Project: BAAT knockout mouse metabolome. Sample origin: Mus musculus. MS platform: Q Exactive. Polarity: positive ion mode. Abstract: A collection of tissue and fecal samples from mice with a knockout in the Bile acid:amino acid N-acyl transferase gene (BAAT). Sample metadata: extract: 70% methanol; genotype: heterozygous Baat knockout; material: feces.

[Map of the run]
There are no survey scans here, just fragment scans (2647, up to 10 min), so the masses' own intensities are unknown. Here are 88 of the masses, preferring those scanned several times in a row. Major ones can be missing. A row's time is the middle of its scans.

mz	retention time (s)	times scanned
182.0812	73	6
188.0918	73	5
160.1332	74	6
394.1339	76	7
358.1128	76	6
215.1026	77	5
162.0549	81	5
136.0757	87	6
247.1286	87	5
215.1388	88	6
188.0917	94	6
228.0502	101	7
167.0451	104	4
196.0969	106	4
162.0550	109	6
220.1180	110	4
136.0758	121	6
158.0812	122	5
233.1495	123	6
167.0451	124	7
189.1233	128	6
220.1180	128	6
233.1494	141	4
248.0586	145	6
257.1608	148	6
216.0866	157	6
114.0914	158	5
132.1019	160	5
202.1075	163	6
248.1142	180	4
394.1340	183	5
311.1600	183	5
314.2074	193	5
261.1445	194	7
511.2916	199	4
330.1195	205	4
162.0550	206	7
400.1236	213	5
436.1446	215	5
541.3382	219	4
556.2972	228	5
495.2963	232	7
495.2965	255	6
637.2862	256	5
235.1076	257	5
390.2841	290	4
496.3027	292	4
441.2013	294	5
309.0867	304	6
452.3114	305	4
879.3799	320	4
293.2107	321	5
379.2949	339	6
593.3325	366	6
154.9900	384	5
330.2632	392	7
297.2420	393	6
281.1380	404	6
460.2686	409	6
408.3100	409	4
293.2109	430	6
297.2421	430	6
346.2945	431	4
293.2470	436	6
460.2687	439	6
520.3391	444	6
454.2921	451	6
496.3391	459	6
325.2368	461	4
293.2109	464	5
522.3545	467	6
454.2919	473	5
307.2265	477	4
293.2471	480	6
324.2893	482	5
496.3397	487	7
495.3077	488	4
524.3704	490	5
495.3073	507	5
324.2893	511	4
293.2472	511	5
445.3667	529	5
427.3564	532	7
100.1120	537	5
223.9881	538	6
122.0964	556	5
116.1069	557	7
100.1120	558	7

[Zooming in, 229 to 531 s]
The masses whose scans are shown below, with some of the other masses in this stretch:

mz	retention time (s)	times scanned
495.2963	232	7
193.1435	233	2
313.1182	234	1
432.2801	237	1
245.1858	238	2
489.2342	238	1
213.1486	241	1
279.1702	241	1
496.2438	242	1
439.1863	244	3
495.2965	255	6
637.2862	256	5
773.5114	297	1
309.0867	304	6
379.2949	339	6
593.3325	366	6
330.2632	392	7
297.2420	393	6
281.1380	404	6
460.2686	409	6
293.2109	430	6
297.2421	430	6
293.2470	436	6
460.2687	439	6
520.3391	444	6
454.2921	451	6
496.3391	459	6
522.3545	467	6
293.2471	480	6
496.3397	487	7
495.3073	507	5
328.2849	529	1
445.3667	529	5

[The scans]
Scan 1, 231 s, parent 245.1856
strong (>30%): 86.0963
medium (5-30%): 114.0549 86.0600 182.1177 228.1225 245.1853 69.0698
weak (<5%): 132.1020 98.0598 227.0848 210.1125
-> Likely Leucylleucine, CC(C)CC(N)C(=O)NC(CC(C)C)C(=O)O or a close isomer (C12H24N2O3, [M+H]+). Confidence 0.73. Likely class: Carboxylic acids and derivatives.
Structure candidates for C12H24N2O3 [M+H]+, most likely first: Leucylleucine, CC(C)CC(N)C(=O)NC(CC(C)C)C(=O)O (11%); Isoleucylisoleucine, CCC(C)C(N)C(=O)NC(C(=O)O)C(C)CC (5%); H-Leu-Ile-OH, CCC(C)C(NC(=O)C(N)CC(C)C)C(=O)O (4%); none of these (80%)
Annotated peaks: 245.1853: C12H25N2O3+ precursor; 182.1177: C10H16NO2+; 114.0549: C5H8NO2+; 86.0963: C5H12N+; 86.0600: C4H8NO+; 69.0698: C5H9+

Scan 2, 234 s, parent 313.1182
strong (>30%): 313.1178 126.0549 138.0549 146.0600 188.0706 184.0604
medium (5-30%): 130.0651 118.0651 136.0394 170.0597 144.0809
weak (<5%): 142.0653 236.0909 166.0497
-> [M+H]+ of C17H16N2O4; best candidate, uncertain: Calipyridone C, Cc1cc(O)cc(=O)n1C(Cc1c[nH]c2ccccc12)C(=O)O. Confidence 0.53.
Structure candidates for C17H16N2O4 [M+H]+, most likely first: Calipyridone C, Cc1cc(O)cc(=O)n1C(Cc1c[nH]c2ccccc12)C(=O)O (53%); none of these (47%)
Annotated peaks: 313.1178: C17H17N2O4+ precursor; 188.0706: C11H10NO2+; 184.0604: C8H10NO4+; 170.0597: C11H8NO+; 146.0600: C9H8NO+; 144.0809: C10H10N+; 138.0549: C7H8NO2+; 136.0394: C7H6NO2+; 130.0651: C9H8N+; 126.0549: C6H8NO2+; 118.0651: C8H8N+

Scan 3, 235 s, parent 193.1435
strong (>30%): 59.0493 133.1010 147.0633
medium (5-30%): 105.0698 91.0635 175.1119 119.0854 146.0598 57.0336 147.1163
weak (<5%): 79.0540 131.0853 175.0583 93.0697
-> Ion formula probably C9H21O4+. Confidence 0.64.
Structure candidates for C9H20O4 [M+H]+, most likely first: 2-[2-(2-hydroxypropoxy)propoxy]propan-1-ol, CC(O)COC(C)COC(C)CO (14%); 1-[2-(2-hydroxypropoxy)propoxy]propan-2-ol, CC(O)COCC(C)OCC(C)O (4%); 3-[3-(3-hydroxypropoxy)propoxy]propan-1-ol, OCCCOCCCOCCCO (3%); none of these (79%)
Annotated peaks: 105.0698: C8H9+; 79.0540: C6H7+; 59.0493: C3H7O+; 57.0336: C3H5O+

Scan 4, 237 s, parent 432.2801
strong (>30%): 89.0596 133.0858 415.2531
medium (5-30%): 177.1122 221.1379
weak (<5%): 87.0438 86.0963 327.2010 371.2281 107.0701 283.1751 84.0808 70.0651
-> [M+NH4]+ of C18H38O10, probably Nonaethylene glycol, OCCOCCOCCOCCOCCOCCOCCOCCOCCO. Confidence 0.88. Likely class: Organooxygen compounds.
Structure candidates for C18H38O10 [M+NH4]+, most likely first: Nonaethylene glycol, OCCOCCOCCOCCOCCOCCOCCOCCOCCO (88%); none of these (12%)
Annotated peaks: 415.2531: C18H39O10+ loss of NH3; 221.1379: C10H21O5+ (piece *CCOCCOCCOCCOCCO); 177.1122: C8H17O4+ (piece *CCOCCOCCOCCO); 133.0858: C6H13O3+ (piece *CCOCCOCCO); 89.0596: C4H9O2+ (piece *CCOCCO); 87.0438: C4H7O2+

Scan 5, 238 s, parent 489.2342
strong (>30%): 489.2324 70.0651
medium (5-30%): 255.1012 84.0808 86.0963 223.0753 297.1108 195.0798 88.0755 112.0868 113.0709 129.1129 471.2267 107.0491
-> C24H33N4O7+; most likely C24H32N4O7 as [M+H]+. No structure assigned. A better scan would help confirm this. Confidence 0.80.
Annotated peaks: 489.2324: C24H33N4O7+ precursor; 255.1012: C16H15O3+; 223.0753: C15H11O2+; 195.0798: C14H11O+; 129.1129: C5H13N4+; 113.0709: C5H9N2O+; 112.0868: C5H10N3+; 107.0491: C7H7O+; 88.0755: C4H10NO+; 86.0963: C5H12N+; 84.0808: C5H10N+; 70.0651: C4H8N+

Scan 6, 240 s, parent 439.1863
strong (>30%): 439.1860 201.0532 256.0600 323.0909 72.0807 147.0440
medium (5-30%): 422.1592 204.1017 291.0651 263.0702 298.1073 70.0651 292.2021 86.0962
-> C24H27N2O6+; most likely C24H26N2O6 as [M+H]+. No structure assigned. A better scan would help confirm this. Confidence 0.79.
Annotated peaks: 439.1860: C24H27N2O6+ precursor; 422.1592: C24H24NO6+ loss of NH3; 323.0909: C19H15O5+; 298.1073: C17H16NO4+; 291.0651: C18H11O4+; 263.0702: C17H11O3+; 256.0600: C14H10NO4+; 204.1017: C12H14NO2+; 147.0440: C9H7O2+; 86.0962: C5H12N+; 72.0807: C4H10N+; 70.0651: C4H8N+

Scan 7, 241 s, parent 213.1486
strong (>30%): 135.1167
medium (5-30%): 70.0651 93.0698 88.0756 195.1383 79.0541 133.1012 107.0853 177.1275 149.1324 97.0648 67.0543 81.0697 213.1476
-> Precursor loses H2O to 195.1383. Small ions: 149.1324 C11H17+, 135.1167 C10H15+, 107.0853 C8H11+, 97.0648 C6H9O+, 93.0698 C7H9+, 81.0697 C6H9+, 79.0541 C6H7+, 67.0543 C5H7+.

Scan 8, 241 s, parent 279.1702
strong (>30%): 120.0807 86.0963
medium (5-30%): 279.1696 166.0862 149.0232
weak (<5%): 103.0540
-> [M+H]+ of C15H22N2O3; a weak lead is H-Leu-Phe-OH, CC(C)CC(N)C(=O)NC(Cc1ccccc1)C(=O)O or something close to it. Confidence 0.52. Likely class: Carboxylic acids and derivatives.
Annotated peaks: 279.1696: C15H23N2O3+ precursor; 166.0862: C9H12NO2+; 149.0232: C8H5O3+; 120.0807: C8H10N+; 86.0963: C5H12N+

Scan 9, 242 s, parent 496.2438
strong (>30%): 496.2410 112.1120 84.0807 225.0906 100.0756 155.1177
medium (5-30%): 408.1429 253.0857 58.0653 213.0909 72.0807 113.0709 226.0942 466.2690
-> C27H34N3O6+; most likely C27H33N3O6 as [M+H]+. No structure assigned. Confidence 0.89.
Structure candidates for C27H33N3O6 [M+H]+, most likely first: COc1c2ccc(c1OC)Oc1cc(ccc1O)C=CC(=O)NCCCNCCCCNC(=O)C=C2 (7%); COc1cc2cc(OC)c1C=CC(=O)NCCCCNCCCNC(=O)C=Cc1ccc(O)c(c1)O2 (3%); none of these (90%)
Annotated peaks: 496.2410: C27H34N3O6+ precursor; 408.1429: C23H22NO6+ loss of C4H12N2; 253.0857: C16H13O3+; 225.0906: C15H13O2+; 213.0909: C14H13O2+; 155.1177: C8H15N2O+; 113.0709: C5H9N2O+; 112.1120: C7H14N+; 100.0756: C5H10NO+; 84.0807: C5H10N+; 72.0807: C4H10N+; 58.0653: C3H8N+

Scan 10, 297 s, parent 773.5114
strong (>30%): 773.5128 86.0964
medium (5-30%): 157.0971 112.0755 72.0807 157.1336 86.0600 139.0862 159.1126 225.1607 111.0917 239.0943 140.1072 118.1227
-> Small ions: 159.1126 C7H15N2O2+, 157.1336 C8H17N2O+, 157.0971 C7H13N2O2+, 140.1072 C8H14NO+, 139.0862 C7H11N2O+, 118.1227 C6H16NO+, 112.0755 C6H10NO+, 111.0917 C6H11N2+, 86.0964 C5H12N+, 86.0600 C4H8NO+, 72.0807 C4H10N+. Commonly read as 86.0964 (leucine or isoleucine immonium), though other structures fit.

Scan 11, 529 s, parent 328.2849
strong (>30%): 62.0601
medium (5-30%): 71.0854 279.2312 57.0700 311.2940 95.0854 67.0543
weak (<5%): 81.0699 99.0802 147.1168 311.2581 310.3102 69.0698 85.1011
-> C19H38NO3+; most likely C19H37NO3 as [M+H]+. No structure assigned. Confidence 0.94. Likely class: Organonitrogen compounds.
Annotated peaks: 279.2312: C18H31O2+; 99.0802: C6H11O+; 95.0854: C7H11+; 81.0699: C6H9+; 71.0854: C5H11+; 67.0543: C5H7+; 62.0601: C2H8NO+; 57.0700: C4H9+

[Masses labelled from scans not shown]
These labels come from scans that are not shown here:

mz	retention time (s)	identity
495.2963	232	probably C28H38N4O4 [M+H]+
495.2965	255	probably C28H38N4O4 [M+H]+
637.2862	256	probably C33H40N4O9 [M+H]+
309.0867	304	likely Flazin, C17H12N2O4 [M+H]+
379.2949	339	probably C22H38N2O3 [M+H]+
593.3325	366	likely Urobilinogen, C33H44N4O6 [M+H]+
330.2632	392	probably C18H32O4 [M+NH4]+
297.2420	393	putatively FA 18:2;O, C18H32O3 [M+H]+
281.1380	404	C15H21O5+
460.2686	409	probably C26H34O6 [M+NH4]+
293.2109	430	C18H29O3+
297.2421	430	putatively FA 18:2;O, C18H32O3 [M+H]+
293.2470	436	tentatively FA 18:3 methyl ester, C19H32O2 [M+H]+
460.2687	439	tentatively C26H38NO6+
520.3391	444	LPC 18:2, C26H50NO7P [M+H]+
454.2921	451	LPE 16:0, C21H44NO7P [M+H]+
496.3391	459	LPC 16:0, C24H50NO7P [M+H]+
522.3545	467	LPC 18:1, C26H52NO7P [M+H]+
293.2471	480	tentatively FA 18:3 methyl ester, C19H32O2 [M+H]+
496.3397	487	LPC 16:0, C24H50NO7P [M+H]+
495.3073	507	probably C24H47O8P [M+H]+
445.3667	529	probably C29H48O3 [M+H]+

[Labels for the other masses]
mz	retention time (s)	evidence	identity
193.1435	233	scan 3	tentatively C9H21O4+
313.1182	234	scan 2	tentatively Calipyridone C, C17H16N2O4 [M+H]+
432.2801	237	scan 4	likely Nonaethylene glycol, C18H38O10 [M+NH4]+, usually a lab contaminant
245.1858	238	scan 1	likely Leucylleucine or an isomer, C12H24N2O3 [M+H]+
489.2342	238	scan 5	probably C24H32N4O7 [M+H]+
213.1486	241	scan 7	unlabelled
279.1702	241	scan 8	tentatively H-Leu-Phe-OH or an isomer, C15H22N2O3 [M+H]+
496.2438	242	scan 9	probably C27H33N3O6 [M+H]+
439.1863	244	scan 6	probably C24H26N2O6 [M+H]+
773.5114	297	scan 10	unlabelled
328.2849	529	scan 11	probably C19H37NO3 [M+H]+